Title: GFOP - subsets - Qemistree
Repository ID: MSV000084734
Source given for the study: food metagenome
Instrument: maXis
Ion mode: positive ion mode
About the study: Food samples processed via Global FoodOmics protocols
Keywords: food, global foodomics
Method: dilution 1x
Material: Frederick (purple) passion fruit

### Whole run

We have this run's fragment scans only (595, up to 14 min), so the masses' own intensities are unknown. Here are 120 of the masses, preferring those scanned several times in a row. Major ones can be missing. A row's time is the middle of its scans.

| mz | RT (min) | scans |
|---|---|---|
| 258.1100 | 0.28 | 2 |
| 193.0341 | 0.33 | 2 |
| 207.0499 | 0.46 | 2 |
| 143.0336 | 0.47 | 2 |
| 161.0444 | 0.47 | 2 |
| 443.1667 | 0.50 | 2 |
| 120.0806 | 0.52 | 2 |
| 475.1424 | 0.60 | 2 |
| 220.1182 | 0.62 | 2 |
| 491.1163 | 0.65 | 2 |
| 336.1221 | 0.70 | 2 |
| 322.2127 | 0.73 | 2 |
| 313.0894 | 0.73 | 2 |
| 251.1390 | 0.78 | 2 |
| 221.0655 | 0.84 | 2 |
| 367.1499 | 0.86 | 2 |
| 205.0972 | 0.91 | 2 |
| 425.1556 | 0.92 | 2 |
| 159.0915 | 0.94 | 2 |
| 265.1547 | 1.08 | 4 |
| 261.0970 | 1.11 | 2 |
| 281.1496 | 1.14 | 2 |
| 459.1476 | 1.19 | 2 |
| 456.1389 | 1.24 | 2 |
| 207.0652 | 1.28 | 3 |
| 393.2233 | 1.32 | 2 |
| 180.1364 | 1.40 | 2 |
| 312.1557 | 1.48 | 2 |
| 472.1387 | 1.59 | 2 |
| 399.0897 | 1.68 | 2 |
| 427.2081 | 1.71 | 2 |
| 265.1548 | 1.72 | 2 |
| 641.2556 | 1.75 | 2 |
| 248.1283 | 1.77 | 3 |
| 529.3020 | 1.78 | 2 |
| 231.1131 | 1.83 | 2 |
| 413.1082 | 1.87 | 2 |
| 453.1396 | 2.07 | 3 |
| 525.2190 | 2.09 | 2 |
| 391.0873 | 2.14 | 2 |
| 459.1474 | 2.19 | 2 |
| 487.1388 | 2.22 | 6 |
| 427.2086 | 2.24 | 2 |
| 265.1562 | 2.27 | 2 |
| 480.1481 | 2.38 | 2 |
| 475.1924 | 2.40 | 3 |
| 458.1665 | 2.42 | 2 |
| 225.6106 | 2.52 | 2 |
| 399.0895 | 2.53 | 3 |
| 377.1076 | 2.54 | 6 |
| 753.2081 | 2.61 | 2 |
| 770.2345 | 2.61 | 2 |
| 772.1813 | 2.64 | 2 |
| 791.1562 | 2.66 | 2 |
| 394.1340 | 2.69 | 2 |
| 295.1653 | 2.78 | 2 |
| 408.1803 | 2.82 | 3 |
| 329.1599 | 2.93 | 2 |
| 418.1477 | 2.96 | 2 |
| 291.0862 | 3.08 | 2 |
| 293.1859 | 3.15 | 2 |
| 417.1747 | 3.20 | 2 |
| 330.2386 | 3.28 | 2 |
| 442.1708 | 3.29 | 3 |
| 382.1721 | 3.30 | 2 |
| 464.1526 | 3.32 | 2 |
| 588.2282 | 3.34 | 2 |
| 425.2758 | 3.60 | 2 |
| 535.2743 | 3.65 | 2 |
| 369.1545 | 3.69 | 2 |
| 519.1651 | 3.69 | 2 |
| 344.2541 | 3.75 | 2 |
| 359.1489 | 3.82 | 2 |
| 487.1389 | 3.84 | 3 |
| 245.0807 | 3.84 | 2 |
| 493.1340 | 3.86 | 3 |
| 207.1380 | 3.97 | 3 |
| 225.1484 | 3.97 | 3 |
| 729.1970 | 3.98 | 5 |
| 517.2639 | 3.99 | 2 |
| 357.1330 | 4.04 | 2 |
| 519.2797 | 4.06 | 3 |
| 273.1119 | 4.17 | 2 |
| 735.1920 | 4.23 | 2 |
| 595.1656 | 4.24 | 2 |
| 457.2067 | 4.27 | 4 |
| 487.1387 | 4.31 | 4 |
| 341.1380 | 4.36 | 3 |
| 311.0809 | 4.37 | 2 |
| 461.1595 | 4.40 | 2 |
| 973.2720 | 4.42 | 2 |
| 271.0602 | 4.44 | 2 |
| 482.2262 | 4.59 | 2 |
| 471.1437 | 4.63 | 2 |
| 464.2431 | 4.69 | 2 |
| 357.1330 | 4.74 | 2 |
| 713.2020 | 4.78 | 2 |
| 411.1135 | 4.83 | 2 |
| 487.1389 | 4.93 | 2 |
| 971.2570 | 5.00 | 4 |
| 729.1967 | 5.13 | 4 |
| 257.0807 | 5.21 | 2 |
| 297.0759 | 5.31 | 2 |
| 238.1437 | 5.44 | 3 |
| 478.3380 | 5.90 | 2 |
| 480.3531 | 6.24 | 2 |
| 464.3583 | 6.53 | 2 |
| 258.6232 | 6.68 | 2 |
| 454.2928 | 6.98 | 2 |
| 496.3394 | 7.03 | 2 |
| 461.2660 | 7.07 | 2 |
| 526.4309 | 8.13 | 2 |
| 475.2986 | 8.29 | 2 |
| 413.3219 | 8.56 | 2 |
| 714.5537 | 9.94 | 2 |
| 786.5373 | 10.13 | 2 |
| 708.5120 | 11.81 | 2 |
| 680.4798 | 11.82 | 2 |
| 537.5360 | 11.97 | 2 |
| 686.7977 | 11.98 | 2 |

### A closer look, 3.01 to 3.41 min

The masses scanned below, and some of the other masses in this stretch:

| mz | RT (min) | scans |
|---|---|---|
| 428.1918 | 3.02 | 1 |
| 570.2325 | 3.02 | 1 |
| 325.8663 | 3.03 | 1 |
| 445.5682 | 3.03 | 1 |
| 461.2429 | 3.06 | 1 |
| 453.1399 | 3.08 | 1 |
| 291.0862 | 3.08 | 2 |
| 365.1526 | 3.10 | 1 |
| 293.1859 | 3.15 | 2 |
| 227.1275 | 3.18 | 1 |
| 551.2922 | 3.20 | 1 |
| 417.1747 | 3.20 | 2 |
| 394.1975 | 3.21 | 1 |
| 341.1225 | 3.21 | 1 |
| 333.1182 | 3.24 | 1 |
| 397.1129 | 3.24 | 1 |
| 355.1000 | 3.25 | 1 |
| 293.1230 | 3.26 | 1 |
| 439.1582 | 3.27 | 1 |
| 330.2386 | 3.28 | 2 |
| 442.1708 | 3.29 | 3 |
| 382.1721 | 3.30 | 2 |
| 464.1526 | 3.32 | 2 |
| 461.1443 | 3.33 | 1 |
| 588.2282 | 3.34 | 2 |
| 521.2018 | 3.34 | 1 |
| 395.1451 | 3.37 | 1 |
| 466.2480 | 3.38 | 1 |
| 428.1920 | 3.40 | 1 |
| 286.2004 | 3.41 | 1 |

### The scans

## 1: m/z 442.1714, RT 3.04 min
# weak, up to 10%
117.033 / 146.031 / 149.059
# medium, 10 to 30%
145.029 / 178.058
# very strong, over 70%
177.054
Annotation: Ion formula probably C20H28NO10+. Confidence 0.87.
Peaks: 177.054: C10H9O3+ | 145.029: C9H5O2+

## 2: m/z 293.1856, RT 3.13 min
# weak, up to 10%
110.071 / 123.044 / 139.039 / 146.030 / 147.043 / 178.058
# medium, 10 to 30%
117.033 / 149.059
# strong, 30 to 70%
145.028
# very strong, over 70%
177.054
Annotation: C16H25N2O3+; most likely C16H24N2O3 as [M+H]+. No structure assigned. Confidence 0.86.
Peaks: 177.054: C10H9O3+ loss of C6H16N2 | 149.059: C9H9O2+ loss of C7H16N2O | 145.028: C9H5O2+ | 139.039: C7H7O3+ loss of C9H18N2 | 123.044: C7H7O2+ loss of C9H18N2O | 117.033: C8H5O+ loss of C8H20N2O2
Ranked candidates for C16H24N2O3 [M+H]+: 0.12 CNCCCCCNC(=O)C=Cc1ccc(O)c(OC)c1 (in silico) | 0.07 COc1cc(C=CC(=O)NCCCCCCN)ccc1O (in silico) | 0.81 something else

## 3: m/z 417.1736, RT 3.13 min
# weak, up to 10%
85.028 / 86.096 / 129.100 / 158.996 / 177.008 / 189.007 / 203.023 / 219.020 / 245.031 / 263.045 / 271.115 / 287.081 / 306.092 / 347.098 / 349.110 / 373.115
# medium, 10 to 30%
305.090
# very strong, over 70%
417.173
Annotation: Neutral losses: C5H8 to 349.110, C6H10O4 to 271.115. Low-mass fragments fit 86.096 C5H12N+, 85.028 C4H5O2+.

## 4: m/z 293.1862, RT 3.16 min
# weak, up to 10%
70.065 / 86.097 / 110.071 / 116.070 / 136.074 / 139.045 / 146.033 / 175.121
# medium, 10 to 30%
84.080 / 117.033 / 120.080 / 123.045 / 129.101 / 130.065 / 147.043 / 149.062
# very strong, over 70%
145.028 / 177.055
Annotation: Ion formula probably C16H25N2O3+. Confidence 0.56.
Peaks: 177.055: C10H9O3+ loss of C6H16N2 | 147.043: C9H7O2+ loss of C7H18N2O | 145.028: C9H5O2+ | 130.065: C9H8N+ loss of C7H17NO3 | 129.101: C6H13N2O+ loss of C10H12O2 | 123.045: C7H7O2+ loss of C9H18N2O | 117.033: C8H5O+ loss of C8H20N2O2 | 116.070: C5H10NO2+ loss of C11H15NO | 86.097: C5H12N+ | 84.080: C5H10N+ | 70.065: C4H8N+

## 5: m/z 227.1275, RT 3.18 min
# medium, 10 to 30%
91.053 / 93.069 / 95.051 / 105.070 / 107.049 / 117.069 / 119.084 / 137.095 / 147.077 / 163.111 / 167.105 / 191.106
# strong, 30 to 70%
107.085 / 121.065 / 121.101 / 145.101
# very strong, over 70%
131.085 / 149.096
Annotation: Neutral formula C12H18O4 ([M+H]+); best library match 12-hydroxyjasmonic acid, SMILES O=C(O)CC1CCC(=O)C1CC=CCCO.
Peaks: 191.106: C12H15O2+ loss of 2 H2O | 163.111: C11H15O+ loss of CH2O2 + H2O | 149.096: C10H13O+ loss of C2H6O3 | 145.101: C11H13+ | 137.095: C9H13O+ loss of C3H6O3 | 131.085: C10H11+ | 121.101: C9H13+ loss of C3H6O4 | 121.065: C8H9O+ loss of C4H10O3 | 117.069: C9H9+ | 107.085: C8H11+ loss of C4H8O4 | 107.049: C7H7O+ loss of C5H12O3 | 105.070: C8H9+ loss of C4H10O4 | 93.069: C7H9+ loss of C5H10O4 | 91.053: C7H7+ loss of C5H12O4

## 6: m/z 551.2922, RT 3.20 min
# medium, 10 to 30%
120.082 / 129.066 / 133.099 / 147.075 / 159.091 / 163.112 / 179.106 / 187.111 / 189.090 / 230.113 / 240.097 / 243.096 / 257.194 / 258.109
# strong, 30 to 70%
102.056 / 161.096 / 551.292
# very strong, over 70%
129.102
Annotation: Low-mass fragments fit 163.112 C11H15O+, 159.091 C10H11N2+, 129.102 C6H13N2O+, 129.066 C5H9N2O2+. Possible markers: 159.091 (tryptophan immonium).

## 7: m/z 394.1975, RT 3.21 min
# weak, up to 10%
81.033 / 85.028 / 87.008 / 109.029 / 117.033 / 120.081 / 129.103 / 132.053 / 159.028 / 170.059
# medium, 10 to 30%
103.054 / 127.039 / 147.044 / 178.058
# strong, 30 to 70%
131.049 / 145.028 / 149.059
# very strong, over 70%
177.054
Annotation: Tentative formulas, best first: C19H28N3O6+ 0.87. If right, neutral C19H27N3O6, [M+H]+. Assuming C19H28N3O6+: assigned product ions: 177.054 C10H9O3+, 159.028 C6H7O5+, 149.059 C9H9O2+, 147.044 C9H7O2+, 145.028 C9H5O2+, 131.049 C9H7O+, 129.103 C6H13N2O+, 127.039 C6H7O3+, 120.081 C8H10N+, 117.033 C8H5O+, 109.029 C6H5O2+, 103.054 C8H7+, 87.008 C3H3O3+. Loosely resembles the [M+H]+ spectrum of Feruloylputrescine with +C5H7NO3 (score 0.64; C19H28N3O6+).

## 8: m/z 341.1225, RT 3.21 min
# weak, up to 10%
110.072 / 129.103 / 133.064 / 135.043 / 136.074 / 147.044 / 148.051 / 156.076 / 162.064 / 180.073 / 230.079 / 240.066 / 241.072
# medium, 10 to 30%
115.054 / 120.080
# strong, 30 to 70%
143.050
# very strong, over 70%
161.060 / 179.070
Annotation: Neutral losses: C6H10O5 to 179.070, C6H12O6 to 161.060. Low-mass fragments fit 115.054 C9H7+.

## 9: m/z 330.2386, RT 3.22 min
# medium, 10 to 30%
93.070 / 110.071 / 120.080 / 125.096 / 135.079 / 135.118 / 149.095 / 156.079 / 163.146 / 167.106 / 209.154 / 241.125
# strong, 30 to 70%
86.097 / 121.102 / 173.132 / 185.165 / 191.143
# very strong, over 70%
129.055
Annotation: C16H32N3O4+; most likely C16H31N3O4 as [M+H]+. No structure assigned. Confidence 0.93.
Peaks: 191.143: C13H19O+ | 185.165: C10H21N2O+ loss of C6H11NO3 | 173.132: C13H17+ | 167.106: C10H15O2+ loss of C6H17N3O2 | 149.095: C8H11N3+• | 129.055: C6H9O3+ | 125.096: C8H13O+ | 121.102: C9H13+ | 120.080: C8H10N+ | 110.071: C5H8N3+ | 93.070: C7H9+ | 86.097: C5H12N+
Ranked candidates for C16H31N3O4 [M+H]+: 0.11 Leu-Val-Val, CC(C)CC(N)C(=O)NC(C(=O)NC(C(=O)O)C(C)C)C(C)C | 0.89 something else

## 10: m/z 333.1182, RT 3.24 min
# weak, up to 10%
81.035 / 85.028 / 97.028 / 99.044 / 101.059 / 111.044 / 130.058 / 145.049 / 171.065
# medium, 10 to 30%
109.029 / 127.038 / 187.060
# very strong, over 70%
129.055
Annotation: C14H21O9+; most likely C14H20O9 as [M+H]+. No structure assigned. Confidence 0.88.
Peaks: 187.060: C8H11O5+ loss of C6H10O4 | 145.049: C6H9O4+ loss of C8H12O5 | 129.055: C6H9O3+ | 127.038: C6H7O3+ | 109.029: C6H5O2+ | 101.059: C5H9O2+ | 99.044: C5H7O2+ | 97.028: C5H5O2+ | 85.028: C4H5O2+
Ranked candidates for C14H20O9 [M+H]+: 0.19 CC(=O)OCC1OC(OC2=C(C)OC(C)C2=O)C(O)C(O)C1O (in silico) | 0.81 something else

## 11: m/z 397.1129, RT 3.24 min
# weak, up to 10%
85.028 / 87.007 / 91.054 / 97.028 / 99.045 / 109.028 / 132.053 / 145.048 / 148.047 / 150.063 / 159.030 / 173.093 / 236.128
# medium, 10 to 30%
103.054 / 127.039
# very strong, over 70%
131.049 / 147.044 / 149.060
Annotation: C18H21O10+; most likely C18H20O10 as [M+H]+. No structure assigned. Confidence 0.71.
Peaks: 149.060: C9H9O2+ | 147.044: C9H7O2+ | 131.049: C9H7O+ | 127.039: C6H7O3+ | 109.028: C6H5O2+ | 103.054: C8H7+ | 85.028: C4H5O2+
Ranked candidates for C18H20O10 [M+H]+: 0.17 O=C(O)CC(=O)OCC1OC(OC(=O)C=Cc2ccccc2)C(O)C(O)C1O (in silico) | 0.83 something else

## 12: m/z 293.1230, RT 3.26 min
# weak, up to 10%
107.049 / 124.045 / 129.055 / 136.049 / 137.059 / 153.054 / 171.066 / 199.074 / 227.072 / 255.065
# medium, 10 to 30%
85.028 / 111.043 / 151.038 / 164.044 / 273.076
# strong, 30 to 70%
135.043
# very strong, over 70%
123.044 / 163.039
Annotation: The ion is C12H21O8+. Confidence 0.97.
Peaks: 163.039: C9H7O3+ | 153.054: C8H9O3+ | 151.038: C8H7O3+ | 137.059: C8H9O2+ | 135.043: C8H7O2+ | 129.055: C6H9O3+ loss of C6H12O5 | 123.044: C7H7O2+ | 111.043: C6H7O2+ loss of C6H14O6 | 107.049: C7H7O+ | 85.028: C4H5O2+

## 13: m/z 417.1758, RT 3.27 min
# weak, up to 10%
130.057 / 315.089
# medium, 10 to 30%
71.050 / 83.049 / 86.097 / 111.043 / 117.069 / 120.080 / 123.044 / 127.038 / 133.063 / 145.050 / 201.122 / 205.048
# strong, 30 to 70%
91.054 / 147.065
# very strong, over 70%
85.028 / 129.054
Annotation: Low-mass fragments fit 147.065 C6H11O4+, 129.054 C6H9O3+, 123.044 C7H7O2+, 120.080 C8H10N+, 91.054 C7H7+, 86.097 C5H12N+, 85.028 C4H5O2+, 83.049 C5H7O+. Possible markers: 91.054 (benzyl or tropylium).

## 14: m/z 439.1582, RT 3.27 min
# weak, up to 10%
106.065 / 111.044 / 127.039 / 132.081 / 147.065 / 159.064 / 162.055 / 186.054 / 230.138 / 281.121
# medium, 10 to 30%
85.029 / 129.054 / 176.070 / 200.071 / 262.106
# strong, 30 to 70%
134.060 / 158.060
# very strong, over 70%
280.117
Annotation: Low-mass fragments fit 147.065 C6H11O4+, 127.039 C6H7O3+, 111.044 C6H7O2+, 106.065 C7H8N+.

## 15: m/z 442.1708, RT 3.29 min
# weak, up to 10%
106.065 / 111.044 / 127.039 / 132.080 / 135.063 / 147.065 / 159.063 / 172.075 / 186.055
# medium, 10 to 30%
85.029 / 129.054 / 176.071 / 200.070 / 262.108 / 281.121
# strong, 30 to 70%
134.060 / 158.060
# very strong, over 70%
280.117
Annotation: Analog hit: amygdalin | N#CC(OC1OC(COC2OC(CO)C(O)C(O)C2O)C(O)C(O)C1O)c1ccccc1 | [M+H]+ | delta -15.9949 | -O. Ion C20H28NO10+, neutral C20H27NO10. Probably one oxygen fewer (a deoxy form); the site is not known. The link is tentative.
Peaks: 280.117: C14H18NO5+ loss of C6H10O5 | 262.108: C14H16NO4+ loss of C6H12O6 | 200.070: C12H10NO2+ | 186.055: C11H8NO2+ | 176.071: C10H10NO2+ | 172.075: C11H10NO+ | 158.060: C10H8NO+ | 147.065: C6H11O4+ | 134.060: C8H8NO+ | 129.054: C6H9O3+ | 127.039: C6H7O3+ | 111.044: C6H7O2+ | 106.065: C7H8N+ | 85.029: C4H5O2+

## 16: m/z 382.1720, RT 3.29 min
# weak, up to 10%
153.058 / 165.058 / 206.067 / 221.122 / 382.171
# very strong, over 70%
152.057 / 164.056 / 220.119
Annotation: C16H24N5O6+; most likely C16H23N5O6 as [M+H]+. No structure assigned. Confidence 0.93.
Peaks: 382.171: precursor | 220.119: C10H14N5O+ loss of C6H10O5 | 164.056: C6H6N5O+ | 152.057: C5H6N5O+

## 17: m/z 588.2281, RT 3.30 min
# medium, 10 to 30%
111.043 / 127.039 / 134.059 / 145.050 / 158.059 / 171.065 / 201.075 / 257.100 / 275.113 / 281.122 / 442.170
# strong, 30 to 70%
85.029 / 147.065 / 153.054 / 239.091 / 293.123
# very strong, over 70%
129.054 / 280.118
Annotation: C26H38NO14+; most likely C26H37NO14 as [M+H]+. No structure assigned. Confidence 0.96.
Peaks: 442.170: C20H28NO10+ loss of C6H10O4 | 293.123: C12H21O8+ | 280.118: C14H18NO5+ | 275.113: C12H19O7+ | 239.091: C12H15O5+ | 201.075: C9H13O5+ | 171.065: C8H11O4+ | 158.059: C10H8NO+ | 153.054: C8H9O3+ | 147.065: C6H11O4+ | 145.050: C6H9O4+ | 134.059: C8H8NO+ | 129.054: C6H9O3+ | 127.039: C6H7O3+ | 111.043: C6H7O2+ | 85.029: C4H5O2+

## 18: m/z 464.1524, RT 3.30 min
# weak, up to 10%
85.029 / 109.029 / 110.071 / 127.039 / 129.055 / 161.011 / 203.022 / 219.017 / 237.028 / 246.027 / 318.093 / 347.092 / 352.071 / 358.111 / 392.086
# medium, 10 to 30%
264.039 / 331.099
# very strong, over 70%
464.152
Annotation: Comes out with scan 15, and together they fit one molecule, C20H27NO10, as [M+H]+ there and [M+Na]+ here. That would make the ion C20H27NNaO10+.

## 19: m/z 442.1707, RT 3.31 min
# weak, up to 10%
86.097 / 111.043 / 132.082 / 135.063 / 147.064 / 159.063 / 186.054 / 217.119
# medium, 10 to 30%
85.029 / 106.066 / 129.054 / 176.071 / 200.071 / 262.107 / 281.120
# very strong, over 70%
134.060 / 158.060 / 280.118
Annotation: C20H28NO10+; most likely C20H27NO10 as [M+H]+. No structure assigned. Confidence 0.85.
Peaks: 280.118: C14H18NO5+ loss of C6H10O5 | 262.107: C14H16NO4+ loss of C6H12O6 | 200.071: C12H10NO2+ | 186.054: C11H8NO2+ | 176.071: C10H10NO2+ | 158.060: C10H8NO+ | 134.060: C8H8NO+ | 129.054: C6H9O3+ | 111.043: C6H7O2+ | 106.066: C7H8N+ | 86.097: C5H12N+ | 85.029: C4H5O2+

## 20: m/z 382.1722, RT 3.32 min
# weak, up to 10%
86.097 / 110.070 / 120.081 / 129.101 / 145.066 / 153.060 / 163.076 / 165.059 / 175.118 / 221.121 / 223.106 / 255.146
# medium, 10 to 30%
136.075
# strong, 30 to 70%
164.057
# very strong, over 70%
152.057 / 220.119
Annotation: C16H24N5O6+; most likely C16H23N5O6 as [M+H]+. No structure assigned. Confidence 0.91.
Peaks: 220.119: C10H14N5O+ loss of C6H10O5 | 164.057: C6H6N5O+ | 163.076: C10H11O2+ | 152.057: C5H6N5O+ | 145.066: C10H9O+ | 136.075: C8H10NO+ | 120.081: C8H10N+

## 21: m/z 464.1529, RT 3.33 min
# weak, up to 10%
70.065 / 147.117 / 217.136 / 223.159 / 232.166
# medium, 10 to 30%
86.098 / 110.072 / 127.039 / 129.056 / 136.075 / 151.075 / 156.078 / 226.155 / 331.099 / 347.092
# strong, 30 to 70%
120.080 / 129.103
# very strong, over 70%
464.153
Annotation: Elutes with scan 15, and the two masses fit one molecule, C20H27NO10, as [M+H]+ there and [M+Na]+ here. So this ion is probably C20H27NNaO10+.

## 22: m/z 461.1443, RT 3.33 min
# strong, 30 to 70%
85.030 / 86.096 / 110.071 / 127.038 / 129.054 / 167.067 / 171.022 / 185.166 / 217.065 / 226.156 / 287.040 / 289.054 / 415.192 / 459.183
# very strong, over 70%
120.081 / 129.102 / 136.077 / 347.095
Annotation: Low-mass fragments fit 129.102 C6H13N2O+, 129.054 C6H9O3+, 110.071 C5H8N3+, 86.096 C5H12N+. Possible markers: 110.071 (histidine immonium), 86.096 (leucine or isoleucine immonium).

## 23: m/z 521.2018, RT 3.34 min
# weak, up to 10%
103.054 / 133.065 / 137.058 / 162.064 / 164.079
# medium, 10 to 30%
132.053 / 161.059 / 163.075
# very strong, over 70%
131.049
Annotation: The ion is C26H33O11+. Confidence 1.00.
Peaks: 163.075: C10H11O2+ | 161.059: C10H9O2+ | 133.065: C9H9O+ | 131.049: C9H7O+ | 103.054: C8H7+

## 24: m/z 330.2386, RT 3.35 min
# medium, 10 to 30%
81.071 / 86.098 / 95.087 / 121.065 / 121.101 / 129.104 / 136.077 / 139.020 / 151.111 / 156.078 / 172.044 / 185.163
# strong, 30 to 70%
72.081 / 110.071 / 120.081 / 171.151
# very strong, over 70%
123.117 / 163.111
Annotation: C16H32N3O4+; most likely C16H31N3O4 as [M+H]+. No structure assigned. This scan alone may not settle the call. Confidence 0.92.
Peaks: 163.111: C11H15O+ | 151.111: C10H15O+ loss of C6H17N3O3 | 123.117: C9H15+ | 121.101: C9H13+ | 121.065: C8H9O+ | 120.081: C8H10N+ | 110.071: C5H8N3+ | 72.081: C4H10N+
Ranked candidates for C16H31N3O4 [M+H]+: 0.10 Leu-Val-Val, CC(C)CC(N)C(=O)NC(C(=O)NC(C(=O)O)C(C)C)C(C)C | 0.90 something else

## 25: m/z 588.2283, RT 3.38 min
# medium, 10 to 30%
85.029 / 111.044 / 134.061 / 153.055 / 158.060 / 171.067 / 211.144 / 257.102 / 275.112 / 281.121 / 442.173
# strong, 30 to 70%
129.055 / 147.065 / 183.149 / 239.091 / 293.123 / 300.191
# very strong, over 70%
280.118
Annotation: C26H38NO14+; most likely C26H37NO14 as [M+H]+. No structure assigned. Confidence 0.94.
Peaks: 293.123: C12H21O8+ | 280.118: C14H18NO5+ | 275.112: C12H19O7+ | 257.102: C12H17O6+ | 239.091: C12H15O5+ | 171.067: C11H9NO+• | 158.060: C10H8NO+ | 153.055: C8H9O3+ | 147.065: C6H11O4+ | 134.061: C8H8NO+ | 129.055: C6H9O3+ | 111.044: C6H7O2+ | 85.029: C4H5O2+

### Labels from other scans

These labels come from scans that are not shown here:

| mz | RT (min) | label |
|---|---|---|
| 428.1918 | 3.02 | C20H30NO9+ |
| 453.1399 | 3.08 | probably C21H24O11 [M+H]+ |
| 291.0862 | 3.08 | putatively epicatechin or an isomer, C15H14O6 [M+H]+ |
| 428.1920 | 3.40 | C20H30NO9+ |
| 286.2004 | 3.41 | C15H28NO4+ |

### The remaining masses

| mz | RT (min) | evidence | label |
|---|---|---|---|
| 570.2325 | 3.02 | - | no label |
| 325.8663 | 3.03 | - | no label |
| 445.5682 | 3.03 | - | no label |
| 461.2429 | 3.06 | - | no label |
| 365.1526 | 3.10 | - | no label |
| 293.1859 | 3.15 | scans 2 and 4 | probably C16H24N2O3 [M+H]+ |
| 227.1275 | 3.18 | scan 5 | putatively 12-hydroxyjasmonic acid, C12H18O4 [M+H]+ |
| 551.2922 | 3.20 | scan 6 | no label |
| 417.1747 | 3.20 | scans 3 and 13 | no label |
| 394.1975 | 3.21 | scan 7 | no label |
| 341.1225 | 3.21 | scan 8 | no label |
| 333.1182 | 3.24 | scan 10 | probably C14H20O9 [M+H]+ |
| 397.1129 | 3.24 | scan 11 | probably C18H20O10 [M+H]+ |
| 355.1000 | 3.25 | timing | probably [M+Na]+ of the molecule that gives 333.1182 (C14H20O9) |
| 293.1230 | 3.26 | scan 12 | C12H21O8+ |
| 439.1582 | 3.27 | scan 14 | no label |
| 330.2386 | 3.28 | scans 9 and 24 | probably C16H31N3O4 [M+H]+ |
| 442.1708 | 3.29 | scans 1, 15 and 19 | probably C20H27NO10 [M+H]+ |
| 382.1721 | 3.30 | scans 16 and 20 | probably C16H23N5O6 [M+H]+ |
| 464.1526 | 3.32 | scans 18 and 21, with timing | probably [M+Na]+ of the molecule that gives 442.1708 (C20H27NO10) |
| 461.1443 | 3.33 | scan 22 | no label |
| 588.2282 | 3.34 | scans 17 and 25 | probably C26H37NO14 [M+H]+ |
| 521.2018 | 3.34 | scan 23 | C26H33O11+ |
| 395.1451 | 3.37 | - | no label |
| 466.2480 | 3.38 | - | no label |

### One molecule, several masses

- At 3.24 min, 2 masses probably come from one molecule, C14H20O9: 333.1182 [M+H]+ and 355.1000 [M+Na]+.
- At 3.29 min, 2 masses probably come from one molecule, C20H27NO10: 442.1708 [M+H]+ and 464.1526 [M+Na]+.